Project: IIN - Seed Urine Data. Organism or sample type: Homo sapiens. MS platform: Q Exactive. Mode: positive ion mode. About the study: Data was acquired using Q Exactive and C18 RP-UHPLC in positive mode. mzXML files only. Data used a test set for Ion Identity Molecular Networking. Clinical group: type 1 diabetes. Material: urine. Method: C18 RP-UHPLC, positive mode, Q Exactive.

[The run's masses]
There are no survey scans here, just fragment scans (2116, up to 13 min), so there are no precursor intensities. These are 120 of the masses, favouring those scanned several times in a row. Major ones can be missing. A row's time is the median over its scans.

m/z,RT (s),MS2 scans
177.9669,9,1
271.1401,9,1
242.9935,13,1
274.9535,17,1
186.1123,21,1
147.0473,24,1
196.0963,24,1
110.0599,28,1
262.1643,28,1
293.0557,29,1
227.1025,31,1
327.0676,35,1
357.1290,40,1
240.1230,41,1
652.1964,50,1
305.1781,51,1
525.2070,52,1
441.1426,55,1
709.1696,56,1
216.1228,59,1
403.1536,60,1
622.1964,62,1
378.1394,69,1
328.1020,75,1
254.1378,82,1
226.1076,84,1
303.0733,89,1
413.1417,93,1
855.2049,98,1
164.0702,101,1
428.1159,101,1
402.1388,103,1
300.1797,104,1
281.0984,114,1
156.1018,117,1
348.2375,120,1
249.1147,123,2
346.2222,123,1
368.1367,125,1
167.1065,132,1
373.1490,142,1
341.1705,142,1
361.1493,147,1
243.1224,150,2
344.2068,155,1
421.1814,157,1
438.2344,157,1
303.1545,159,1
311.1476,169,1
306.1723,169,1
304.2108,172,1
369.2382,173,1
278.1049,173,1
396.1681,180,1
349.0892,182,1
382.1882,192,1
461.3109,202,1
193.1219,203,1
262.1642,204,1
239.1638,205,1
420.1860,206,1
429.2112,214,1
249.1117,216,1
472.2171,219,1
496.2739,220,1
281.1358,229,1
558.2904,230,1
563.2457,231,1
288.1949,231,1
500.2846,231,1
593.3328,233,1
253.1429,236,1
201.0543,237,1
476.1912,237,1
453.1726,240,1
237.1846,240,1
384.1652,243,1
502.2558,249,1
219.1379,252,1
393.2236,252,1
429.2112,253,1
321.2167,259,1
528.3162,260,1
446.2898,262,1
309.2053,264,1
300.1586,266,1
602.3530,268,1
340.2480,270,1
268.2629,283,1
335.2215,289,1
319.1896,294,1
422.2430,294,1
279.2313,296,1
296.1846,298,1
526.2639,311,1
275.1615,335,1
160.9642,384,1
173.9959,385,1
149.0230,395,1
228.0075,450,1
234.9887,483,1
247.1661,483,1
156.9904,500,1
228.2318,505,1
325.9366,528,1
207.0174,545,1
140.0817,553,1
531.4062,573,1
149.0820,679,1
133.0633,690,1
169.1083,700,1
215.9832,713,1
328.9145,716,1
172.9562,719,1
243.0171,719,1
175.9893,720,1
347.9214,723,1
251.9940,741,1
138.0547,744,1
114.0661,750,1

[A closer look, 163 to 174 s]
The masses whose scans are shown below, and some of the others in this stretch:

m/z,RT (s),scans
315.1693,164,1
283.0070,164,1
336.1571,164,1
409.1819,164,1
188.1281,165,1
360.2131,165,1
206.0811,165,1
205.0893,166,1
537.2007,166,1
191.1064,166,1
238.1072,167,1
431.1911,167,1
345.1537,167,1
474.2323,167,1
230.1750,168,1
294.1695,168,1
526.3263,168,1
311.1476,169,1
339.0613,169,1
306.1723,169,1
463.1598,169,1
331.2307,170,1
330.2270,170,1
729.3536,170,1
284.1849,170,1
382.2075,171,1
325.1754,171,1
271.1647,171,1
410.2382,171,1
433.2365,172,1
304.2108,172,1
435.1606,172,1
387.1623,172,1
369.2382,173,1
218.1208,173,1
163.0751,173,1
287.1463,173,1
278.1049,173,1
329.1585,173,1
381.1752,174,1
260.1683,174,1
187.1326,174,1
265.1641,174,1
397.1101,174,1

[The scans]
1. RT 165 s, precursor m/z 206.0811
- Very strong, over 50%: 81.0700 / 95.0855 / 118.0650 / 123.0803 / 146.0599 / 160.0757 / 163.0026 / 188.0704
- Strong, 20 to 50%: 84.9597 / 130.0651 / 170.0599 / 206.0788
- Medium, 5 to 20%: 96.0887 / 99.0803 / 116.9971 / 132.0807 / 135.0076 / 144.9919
[M+H]+ of C11H11NO3, probably Indolelactic acid, O=C(O)C(O)Cc1c[nH]c2ccccc12. (p = 0.77).
Ranked candidates for C11H11NO3 [M+H]+: Indolelactic acid, O=C(O)C(O)Cc1c[nH]c2ccccc12: 0.77 | not listed: 0.23
Peaks: 81.0700: C6H9+ | 118.0650: C8H8N+ from *c1c[nH]c2ccccc12 | 123.0803: C8H11O+ (C3HNO2 lost) | 130.0651: C9H8N+ indolylmethyl (quinolinium) | 132.0807: C9H10N+ from *Cc1c[nH]c2ccccc12 | 146.0599: C9H8NO+ (C2H4O2 lost) | 160.0757: C10H10NO+ (CH2O2 lost) | 170.0599: C11H8NO+ (2 H2O lost) | 188.0704: C11H10NO2+ (H2O lost) | 206.0788: precursor

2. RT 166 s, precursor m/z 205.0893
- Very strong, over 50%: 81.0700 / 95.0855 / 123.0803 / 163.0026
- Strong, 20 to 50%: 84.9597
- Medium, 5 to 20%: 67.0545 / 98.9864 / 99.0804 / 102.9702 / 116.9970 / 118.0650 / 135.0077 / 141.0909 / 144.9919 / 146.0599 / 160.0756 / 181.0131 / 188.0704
Best ion formula, uncertain: C9H17O3S+. (p = 0.51).
Peaks: 67.0545: C5H7+ | 81.0700: C6H9+ | 95.0855: C7H11+ | 99.0804: C6H11O+ | 123.0803: C8H11O+ | 141.0909: C8H13O2+ (CH4OS lost)

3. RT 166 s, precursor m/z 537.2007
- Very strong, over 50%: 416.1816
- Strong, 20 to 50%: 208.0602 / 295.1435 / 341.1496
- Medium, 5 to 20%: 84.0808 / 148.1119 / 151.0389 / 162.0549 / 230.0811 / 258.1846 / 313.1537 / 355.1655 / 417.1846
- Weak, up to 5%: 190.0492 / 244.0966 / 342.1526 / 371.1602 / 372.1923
Fragments with one fitting formula: 148.1119 C10H14N+, 84.0808 C5H10N+.

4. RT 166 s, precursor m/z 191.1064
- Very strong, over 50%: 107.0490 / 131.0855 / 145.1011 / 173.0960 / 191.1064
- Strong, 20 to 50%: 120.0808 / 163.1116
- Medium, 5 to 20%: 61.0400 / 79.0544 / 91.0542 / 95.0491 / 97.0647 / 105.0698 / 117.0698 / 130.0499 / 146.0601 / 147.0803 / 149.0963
Formula only (level 4): ion C12H15O2+; adduct uncertain.
Peaks: 79.0544: C6H7+ | 91.0542: C7H7+ | 95.0491: C6H7O+ (C6H8O lost) | 97.0647: C6H9O+ (C6H6O lost) | 105.0698: C8H9+ (C4H6O2 lost) | 107.0490: C7H7O+ (C5H8O lost) | 117.0698: C9H9+ (C3H6O2 lost) | 131.0855: C10H11+ (C2H4O2 lost) | 145.1011: C11H13+ (CH2O2 lost) | 147.0803: C10H11O+ (C2H4O lost) | 149.0963: C10H13O+ (C2H2O lost) | 163.1116: C11H15O+ (CO lost) | 173.0960: C12H13O+ (H2O lost) | 191.1064: precursor

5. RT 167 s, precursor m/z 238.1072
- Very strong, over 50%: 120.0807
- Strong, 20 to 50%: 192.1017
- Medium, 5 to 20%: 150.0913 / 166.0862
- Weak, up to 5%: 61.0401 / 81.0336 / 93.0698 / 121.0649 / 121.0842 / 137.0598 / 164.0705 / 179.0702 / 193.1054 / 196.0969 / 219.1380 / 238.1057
C12H16NO4+; most likely C12H15NO4 as [M+H]+. No structure assigned. (p = 0.98).
Ranked candidates for C12H15NO4 [M+H]+: N-lactoyl-phenylalanine, CC(O)C(=O)NC(Cc1ccccc1)C(=O)O: 0.21 | not listed: 0.79
Peaks: 120.0807: C8H10N+ | 150.0913: C9H12NO+ (C3H4O3 lost) | 166.0862: C9H12NO2+ (C3H4O2 lost) | 192.1017: C11H14NO2+ (CH2O2 lost) | 238.1057: precursor

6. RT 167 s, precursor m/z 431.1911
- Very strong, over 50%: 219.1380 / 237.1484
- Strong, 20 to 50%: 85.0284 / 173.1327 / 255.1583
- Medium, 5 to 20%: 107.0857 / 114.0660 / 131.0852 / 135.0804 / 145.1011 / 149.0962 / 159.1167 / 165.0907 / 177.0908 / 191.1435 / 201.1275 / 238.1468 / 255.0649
C20H31O10+; most likely C20H30O10 as [M+H]+. No structure assigned. (p = 0.96).
Peaks: 85.0284: C4H5O2+ | 107.0857: C8H11+ | 131.0852: C10H11+ | 135.0804: C9H11O+ | 145.1011: C11H13+ | 149.0962: C10H13O+ | 159.1167: C12H15+ | 165.0907: C10H13O2+ | 173.1327: C13H17+ | 177.0908: C11H13O2+ | 191.1435: C13H19O+ | 201.1275: C14H17O+ | 219.1380: C14H19O2+ | 237.1484: C14H21O3+ | 255.1583: C14H23O4+

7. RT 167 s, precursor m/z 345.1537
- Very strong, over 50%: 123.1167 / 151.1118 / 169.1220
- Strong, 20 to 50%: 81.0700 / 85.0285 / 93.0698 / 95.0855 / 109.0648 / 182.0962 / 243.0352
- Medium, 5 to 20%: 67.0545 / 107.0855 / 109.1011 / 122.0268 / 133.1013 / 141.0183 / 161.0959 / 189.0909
C16H25O8+; most likely C16H24O8 as [M+H]+. No structure assigned. (p = 0.93).
Peaks: 67.0545: C5H7+ | 81.0700: C6H9+ | 85.0285: C4H5O2+ | 93.0698: C7H9+ | 95.0855: C7H11+ | 107.0855: C8H11+ | 109.0648: C7H9O+ | 109.1011: C8H13+ | 123.1167: C9H15+ | 133.1013: C10H13+ | 141.0183: C6H5O4+ | 151.1118: C10H15O+ | 161.0959: C11H13O+ | 169.1220: C10H17O2+ | 189.0909: C12H13O2+

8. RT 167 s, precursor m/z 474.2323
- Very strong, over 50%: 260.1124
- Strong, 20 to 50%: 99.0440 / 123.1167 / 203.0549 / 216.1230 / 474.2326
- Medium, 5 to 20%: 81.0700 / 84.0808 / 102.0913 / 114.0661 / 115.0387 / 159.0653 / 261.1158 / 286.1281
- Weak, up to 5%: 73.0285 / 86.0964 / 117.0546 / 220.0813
Best ion formula, uncertain: C22H36NO10+. (p = 0.70).
Peaks: 81.0700: C6H9+ | 84.0808: C5H10N+ | 99.0440: C5H7O2+ | 102.0913: C5H12NO+ | 115.0387: C5H7O3+ | 123.1167: C9H15+ | 159.0653: C7H11O4+ | 203.0549: C8H11O6+ | 216.1230: C10H18NO4+ | 220.0813: C8H14NO6+ | 260.1124: C11H18NO6+ | 286.1281: C13H20NO6+ | 474.2326: precursor

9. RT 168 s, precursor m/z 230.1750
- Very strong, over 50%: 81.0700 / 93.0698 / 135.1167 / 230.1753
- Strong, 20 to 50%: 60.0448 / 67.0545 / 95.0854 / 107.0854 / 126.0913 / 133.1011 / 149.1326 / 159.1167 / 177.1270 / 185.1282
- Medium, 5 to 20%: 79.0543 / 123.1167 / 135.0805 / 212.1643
Composition C12H24NO3+; not identified further. (p = 1.00).
Peaks: 67.0545: C5H7+ | 79.0543: C6H7+ | 81.0700: C6H9+ | 93.0698: C7H9+ | 95.0854: C7H11+ | 107.0854: C8H11+ | 123.1167: C9H15+ | 133.1011: C10H13+ | 135.0805: C9H11O+ | 135.1167: C10H15+ | 149.1326: C11H17+ | 159.1167: C12H15+ | 177.1270: C12H17O+ (2 H2O + NH3 lost) | 212.1643: C12H22NO2+ (H2O lost) | 230.1753: precursor

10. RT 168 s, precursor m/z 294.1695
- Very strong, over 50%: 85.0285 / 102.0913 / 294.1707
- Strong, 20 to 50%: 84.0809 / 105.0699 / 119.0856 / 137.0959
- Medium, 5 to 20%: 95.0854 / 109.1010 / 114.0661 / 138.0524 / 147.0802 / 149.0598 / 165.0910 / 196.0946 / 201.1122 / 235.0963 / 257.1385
Best ion formula, uncertain: C16H24NO4+. (p = 0.78).
Peaks: 84.0809: C5H10N+ | 85.0285: C4H5O2+ | 95.0854: C7H11+ | 102.0913: C5H12NO+ | 105.0699: C8H9+ | 109.1010: C8H13+ | 119.0856: C9H11+ | 137.0959: C9H13O+ | 147.0802: C10H11O+ | 149.0598: C9H9O2+ | 165.0910: C10H13O2+ | 201.1122: C10H17O4+ (C6H7N lost) | 235.0963: C13H15O4+ (C3H9N lost) | 294.1707: precursor

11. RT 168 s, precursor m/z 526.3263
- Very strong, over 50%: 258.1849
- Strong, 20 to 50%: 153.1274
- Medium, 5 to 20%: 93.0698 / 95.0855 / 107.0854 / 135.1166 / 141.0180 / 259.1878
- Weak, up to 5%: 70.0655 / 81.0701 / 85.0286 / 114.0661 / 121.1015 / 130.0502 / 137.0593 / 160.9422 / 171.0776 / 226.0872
Tentative formulas, best first: C30H44N3O5+ 0.20. Fragments with one fitting formula: 153.1274 C10H17O+, 135.1166 C10H15+, 107.0854 C8H11+, 95.0855 C7H11+, 93.0698 C7H9+.

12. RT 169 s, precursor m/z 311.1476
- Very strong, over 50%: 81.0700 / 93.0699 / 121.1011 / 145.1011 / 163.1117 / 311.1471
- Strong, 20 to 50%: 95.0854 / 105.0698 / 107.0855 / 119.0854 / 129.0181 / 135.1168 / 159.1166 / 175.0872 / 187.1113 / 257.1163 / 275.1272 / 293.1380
C16H23O6+; most likely C16H22O6 as [M+H]+. No structure assigned. (p = 0.84).
Peaks: 81.0700: C6H9+ | 93.0699: C7H9+ | 95.0854: C7H11+ | 105.0698: C8H9+ | 107.0855: C8H11+ | 119.0854: C9H11+ | 121.1011: C9H13+ | 129.0181: C5H5O4+ | 135.1168: C10H15+ | 145.1011: C11H13+ | 159.1166: C12H15+ | 163.1117: C11H15O+ | 187.1113: C13H15O+ | 257.1163: C16H17O3+ (3 H2O lost) | 275.1272: C16H19O4+ (2 H2O lost) | 293.1380: C16H21O5+ (H2O lost) | 311.1471: precursor

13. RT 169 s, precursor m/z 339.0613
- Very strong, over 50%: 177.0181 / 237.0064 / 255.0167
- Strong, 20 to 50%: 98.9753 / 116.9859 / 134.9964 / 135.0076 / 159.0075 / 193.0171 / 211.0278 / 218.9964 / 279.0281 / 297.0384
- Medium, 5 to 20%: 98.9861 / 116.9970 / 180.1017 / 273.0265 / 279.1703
Tentative formulas, best first: C9H17N4O6P2+ 0.09.

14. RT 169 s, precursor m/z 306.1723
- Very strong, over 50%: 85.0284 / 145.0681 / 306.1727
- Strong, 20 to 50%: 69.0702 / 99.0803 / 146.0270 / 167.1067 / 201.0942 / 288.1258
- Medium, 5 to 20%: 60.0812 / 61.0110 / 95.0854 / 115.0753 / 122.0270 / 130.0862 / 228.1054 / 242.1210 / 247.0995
C14H28NO4S+; most likely C14H27NO4S as [M+H]+. No structure assigned. (p = 0.76).
Ranked candidates for C14H27NO4S [M+H]+: CSCCCCCC(=O)OC(CC(=O)[O-])C[N+](C)(C)C (in silico): 0.21 | not listed: 0.79
Peaks: 60.0812: C3H10N+ | 61.0110: C2H5S+ | 69.0702: C5H9+ | 85.0284: C4H5O2+ | 95.0854: C7H11+ | 99.0803: C6H11O+ | 115.0753: C6H11O2+ | 122.0270: C3H8NO2S+ | 130.0862: C6H12NO2+ | 145.0681: C7H13OS+ | 146.0270: C5H8NO2S+ | 167.1067: C10H15O2+ | 201.0942: C10H17O2S+ | 228.1054: C11H18NO2S+ | 242.1210: C12H20NO2S+ | 247.0995: C11H19O4S+ (C3H9N lost) | 306.1727: precursor

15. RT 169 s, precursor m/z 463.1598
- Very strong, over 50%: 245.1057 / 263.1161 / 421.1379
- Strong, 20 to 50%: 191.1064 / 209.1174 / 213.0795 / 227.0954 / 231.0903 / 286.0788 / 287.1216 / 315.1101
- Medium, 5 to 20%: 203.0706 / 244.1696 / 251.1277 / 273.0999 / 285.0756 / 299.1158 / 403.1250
Not annotated.

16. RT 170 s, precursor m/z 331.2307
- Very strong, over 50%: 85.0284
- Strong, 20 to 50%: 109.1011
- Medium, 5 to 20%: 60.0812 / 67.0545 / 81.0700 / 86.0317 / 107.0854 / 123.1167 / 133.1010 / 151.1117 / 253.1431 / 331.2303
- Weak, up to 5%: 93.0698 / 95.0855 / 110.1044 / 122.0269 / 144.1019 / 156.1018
Probably CAR 10:1;O, C17H31NO5, as [M+H]+. The selected precursor is its M+1 isotope peak. (p = 0.74)

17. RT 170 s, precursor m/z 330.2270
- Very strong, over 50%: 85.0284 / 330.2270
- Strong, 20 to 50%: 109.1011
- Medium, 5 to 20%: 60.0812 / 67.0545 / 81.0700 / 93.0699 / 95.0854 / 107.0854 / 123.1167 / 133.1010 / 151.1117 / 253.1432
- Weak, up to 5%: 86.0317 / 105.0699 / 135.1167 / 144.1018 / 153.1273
Level 3: CAR 10:1;O | C17H31NO5 | [M+H]+.
Peaks: 60.0812: C3H10N+ | 67.0545: C5H7+ | 81.0700: C6H9+ | 85.0284: C4H5O2+ | 93.0699: C7H9+ | 95.0854: C7H11+ | 107.0854: C8H11+ | 109.1011: C8H13+ | 123.1167: C9H15+ | 133.1010: C10H13+ | 135.1167: C10H15+ | 151.1117: C10H15O+ | 153.1273: C10H17O+ | 253.1432: C14H21O4+ | 330.2270: precursor

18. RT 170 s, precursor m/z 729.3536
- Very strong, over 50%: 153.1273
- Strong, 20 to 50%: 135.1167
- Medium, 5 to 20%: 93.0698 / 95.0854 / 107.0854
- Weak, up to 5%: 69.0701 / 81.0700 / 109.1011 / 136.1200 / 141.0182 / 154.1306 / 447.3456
Tentative formulas, best first: C32H57O18+ 0.89. If right, neutral C32H56O18, [M+H]+. Under C32H57O18+: peaks explained: 153.1273 C10H17O+, 135.1167 C10H15+, 107.0854 C8H11+, 95.0854 C7H11+, 93.0698 C7H9+.

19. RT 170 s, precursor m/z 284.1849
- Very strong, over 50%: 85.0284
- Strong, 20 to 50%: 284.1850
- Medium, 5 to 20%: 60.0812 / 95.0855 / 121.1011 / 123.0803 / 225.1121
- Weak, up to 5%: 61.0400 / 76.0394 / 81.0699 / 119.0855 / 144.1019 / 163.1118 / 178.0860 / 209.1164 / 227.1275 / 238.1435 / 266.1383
Fragments are those of a acylcarnitine. Mass fits CAR 8:2, C15H25NO4, as [M+H]+.
Peaks: 60.0812: C3H10N+ | 76.0394: C2H6NO2+ | 81.0699: C6H9+ | 85.0284: C4H5O2+ | 95.0855: C7H11+ | 121.1011: C9H13+ | 123.0803: C8H11O+ | 225.1121: C12H17O4+ (C3H9N lost) | 284.1850: precursor

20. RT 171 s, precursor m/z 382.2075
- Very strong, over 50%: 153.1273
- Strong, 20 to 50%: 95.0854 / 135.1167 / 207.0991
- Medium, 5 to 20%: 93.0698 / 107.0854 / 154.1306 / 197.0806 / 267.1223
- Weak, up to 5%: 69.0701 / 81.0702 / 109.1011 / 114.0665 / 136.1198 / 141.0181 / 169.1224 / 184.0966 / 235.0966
C16H32NO9+; most likely C16H28O9 as [M+NH4]+. No structure assigned. (p = 0.93).
Peaks: 93.0698: C7H9+ | 95.0854: C7H11+ | 107.0854: C8H11+ | 135.1167: C10H15+ | 141.0181: C6H5O4+ | 153.1273: C10H17O+ | 197.0806: C10H13O4+ | 267.1223: C14H19O5+

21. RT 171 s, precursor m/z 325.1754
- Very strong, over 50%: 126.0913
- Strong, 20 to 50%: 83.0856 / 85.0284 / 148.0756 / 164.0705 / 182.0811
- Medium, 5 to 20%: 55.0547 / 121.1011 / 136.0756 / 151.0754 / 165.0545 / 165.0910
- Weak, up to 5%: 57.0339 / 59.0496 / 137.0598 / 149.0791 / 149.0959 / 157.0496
Best ion formula, uncertain: C16H25N2O5+. (p = 0.58).
Peaks: 55.0547: C4H7+ | 57.0339: C3H5O+ | 59.0496: C3H7O+ | 83.0856: C6H11+ | 85.0284: C4H5O2+ | 121.1011: C9H13+ | 126.0913: C7H12NO+ | 136.0756: C8H10NO+ | 137.0598: C8H9O2+ | 148.0756: C9H10NO+ | 149.0959: C10H13O+ | 151.0754: C9H11O2+ | 157.0496: C7H9O4+ | 164.0705: C9H10NO2+ | 165.0545: C9H9O3+ | 165.0910: C10H13O2+ | 182.0811: C9H12NO3+

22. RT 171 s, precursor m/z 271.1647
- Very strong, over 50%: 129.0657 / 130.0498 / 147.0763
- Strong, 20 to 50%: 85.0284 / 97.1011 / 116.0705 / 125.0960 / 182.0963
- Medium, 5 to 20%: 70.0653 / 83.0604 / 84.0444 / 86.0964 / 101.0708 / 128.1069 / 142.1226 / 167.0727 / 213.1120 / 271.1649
Composition C13H23N2O4+; not identified further. (p = 1.00).
Peaks: 70.0653: C4H8N+ | 83.0604: C4H7N2+ | 84.0444: C4H6NO+ | 85.0284: C4H5O2+ | 86.0964: C5H12N+ | 97.1011: C7H13+ | 101.0708: C4H9N2O+ | 116.0705: C5H10NO2+ | 125.0960: C8H13O+ | 128.1069: C7H14NO+ | 129.0657: C5H9N2O2+ | 130.0498: C5H8NO3+ | 142.1226: C8H16NO+ | 147.0763: C5H11N2O3+ | 182.0963: C13H12N+ | 213.1120: C11H17O4+ (C2H6N2 lost) | 271.1649: precursor

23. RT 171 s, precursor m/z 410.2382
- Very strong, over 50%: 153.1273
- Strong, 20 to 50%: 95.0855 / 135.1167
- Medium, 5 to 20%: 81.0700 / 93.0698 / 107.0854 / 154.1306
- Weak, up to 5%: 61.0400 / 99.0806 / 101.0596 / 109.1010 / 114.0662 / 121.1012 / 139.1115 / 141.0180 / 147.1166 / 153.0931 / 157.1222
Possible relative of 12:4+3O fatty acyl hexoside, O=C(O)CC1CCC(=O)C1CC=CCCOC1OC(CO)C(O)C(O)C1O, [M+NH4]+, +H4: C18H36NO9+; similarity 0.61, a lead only. Tentative formulas, best first: C18H36NO9+ 0.64. If right, neutral C18H32O9, [M+NH4]+. Under C18H36NO9+: fragments: 153.1273 C10H17O+, 135.1167 C10H15+, 107.0854 C8H11+, 95.0855 C7H11+, 93.0698 C7H9+, 81.0700 C6H9+.

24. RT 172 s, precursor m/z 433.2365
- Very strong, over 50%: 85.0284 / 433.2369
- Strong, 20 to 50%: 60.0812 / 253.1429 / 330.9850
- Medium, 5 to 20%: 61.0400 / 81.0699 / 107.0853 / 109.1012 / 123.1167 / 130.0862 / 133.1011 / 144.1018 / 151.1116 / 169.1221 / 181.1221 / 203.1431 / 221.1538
C20H37N2O6S+; most likely C20H36N2O6S as [M+H]+. No structure assigned. This scan alone may not settle the call. (p = 0.84).
Ranked candidates for C20H36N2O6S [M+H]+: CCCCCC=CC(CC(=O)OC(CC(=O)[O-])C[N+](C)(C)C)SCC(N)C(=O)O (in silico): 0.11 | CCCCCC=CC(CC(=O)OC(CCC(=O)[O-])[N+](C)(C)C)SCC(N)C(=O)O (in silico): 0.03 | not listed: 0.86
Peaks: 60.0812: C3H10N+ | 81.0699: C6H9+ | 85.0284: C4H5O2+ | 107.0853: C8H11+ | 109.1012: C8H13+ | 123.1167: C9H15+ | 130.0862: C6H12NO2+ | 133.1011: C10H13+ | 144.1018: C7H14NO2+ | 151.1116: C10H15O+ | 169.1221: C10H17O2+ | 181.1221: C11H17O2+ | 203.1431: C14H19O+ | 221.1538: C14H21O2+ | 253.1429: C14H21O4+ | 433.2369: precursor

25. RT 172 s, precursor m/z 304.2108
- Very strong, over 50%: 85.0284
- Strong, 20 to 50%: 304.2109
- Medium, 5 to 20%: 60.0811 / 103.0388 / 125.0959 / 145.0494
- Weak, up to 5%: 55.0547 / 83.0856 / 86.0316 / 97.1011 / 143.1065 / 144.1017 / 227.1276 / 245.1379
[M+H]+ of CAR 8:0;O, C15H29NO5 (rule-based lipid annotation).
Peaks: 60.0811: C3H10N+ | 85.0284: C4H5O2+ | 97.1011: C7H13+ | 103.0388: C4H7O3+ | 125.0959: C8H13O+ | 145.0494: C6H9O4+ | 227.1276: C12H19O4+ | 245.1379: C12H21O5+ (C3H9N lost) | 304.2109: precursor

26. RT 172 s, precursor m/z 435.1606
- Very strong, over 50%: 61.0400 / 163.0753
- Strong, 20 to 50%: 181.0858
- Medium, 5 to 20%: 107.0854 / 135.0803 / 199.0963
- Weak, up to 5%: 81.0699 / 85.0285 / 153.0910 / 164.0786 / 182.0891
Tentative formulas, best first: C17H27N2O11+ 0.66. If right, neutral C17H26N2O11, [M+H]+. Under C17H27N2O11+: peaks explained: 199.0963 C10H15O4+, 181.0858 C10H13O3+, 163.0753 C10H11O2+, 135.0803 C9H11O+, 107.0854 C8H11+.

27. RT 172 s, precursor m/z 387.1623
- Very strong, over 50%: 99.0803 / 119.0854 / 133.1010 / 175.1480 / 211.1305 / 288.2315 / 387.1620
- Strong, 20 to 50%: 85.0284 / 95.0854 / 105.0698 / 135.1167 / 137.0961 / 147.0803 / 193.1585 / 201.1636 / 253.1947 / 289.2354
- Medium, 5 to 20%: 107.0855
Elutes with scan 20, and together they fit one molecule, C16H28O9, as [M+NH4]+ there and [M+Na]+ here. The ion is then C16H28NaO9+.
Peaks: 85.0284: C4H5O2+ | 95.0854: C7H11+ | 99.0803: C6H11O+ | 105.0698: C8H9+ | 107.0855: C8H11+ | 119.0854: C9H11+ | 133.1010: C10H13+ | 135.1167: C10H15+ | 137.0961: C9H13O+ | 147.0803: C10H11O+ | 175.1480: C13H19+ | 193.1585: C13H21O+ | 201.1636: C15H21+ | 211.1305: C10H20NaO3+ | 387.1620: precursor

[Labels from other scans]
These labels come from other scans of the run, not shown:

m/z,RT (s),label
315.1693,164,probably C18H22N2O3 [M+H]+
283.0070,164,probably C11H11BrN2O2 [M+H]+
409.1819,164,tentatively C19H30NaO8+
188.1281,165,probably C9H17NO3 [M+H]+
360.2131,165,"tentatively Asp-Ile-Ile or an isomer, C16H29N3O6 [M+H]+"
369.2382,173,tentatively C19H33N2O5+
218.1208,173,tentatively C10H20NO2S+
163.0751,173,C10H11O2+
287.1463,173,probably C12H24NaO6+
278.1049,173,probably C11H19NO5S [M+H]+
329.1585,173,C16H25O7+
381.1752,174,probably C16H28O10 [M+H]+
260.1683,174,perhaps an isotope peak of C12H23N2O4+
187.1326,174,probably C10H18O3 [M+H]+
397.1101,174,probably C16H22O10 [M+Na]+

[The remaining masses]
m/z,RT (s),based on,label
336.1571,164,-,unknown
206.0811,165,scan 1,"likely Indolelactic acid, C11H11NO3 [M+H]+"
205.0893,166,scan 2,tentatively C9H17O3S+
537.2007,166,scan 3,unknown
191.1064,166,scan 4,C12H15O2+
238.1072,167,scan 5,probably C12H15NO4 [M+H]+
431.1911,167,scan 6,probably C20H30O10 [M+H]+
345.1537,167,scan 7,probably C16H24O8 [M+H]+
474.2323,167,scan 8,tentatively C22H36NO10+
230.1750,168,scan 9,C12H24NO3+
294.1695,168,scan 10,tentatively C16H24NO4+
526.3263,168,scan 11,unknown
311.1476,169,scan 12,probably C16H22O6 [M+H]+
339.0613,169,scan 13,unknown
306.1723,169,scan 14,probably C14H27NO4S [M+H]+
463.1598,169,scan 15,unknown
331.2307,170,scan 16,perhaps an isotope peak of C17H32NO5+
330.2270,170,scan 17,"CAR 10:1;O, C17H31NO5 [M+H]+"
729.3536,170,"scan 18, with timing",probably [2M+H]+ of the molecule that gives 382.2075 (C16H28O9)
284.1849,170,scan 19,"CAR 8:2, C15H25NO4 [M+H]+"
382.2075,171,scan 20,probably C16H28O9 [M+NH4]+
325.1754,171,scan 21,tentatively C16H25N2O5+
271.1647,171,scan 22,C13H23N2O4+
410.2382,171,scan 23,unknown
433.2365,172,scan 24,probably C20H36N2O6S [M+H]+
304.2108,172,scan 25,"CAR 8:0;O, C15H29NO5 [M+H]+"
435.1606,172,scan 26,unknown
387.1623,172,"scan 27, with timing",probably [M+Na]+ of the molecule that gives 382.2075 (C16H28O9)
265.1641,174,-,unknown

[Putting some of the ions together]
- At 171 s, 3 masses probably come from one molecule, C16H28O9: 382.2075 [M+NH4]+, 387.1623 [M+Na]+ and 729.3536 [2M+H]+.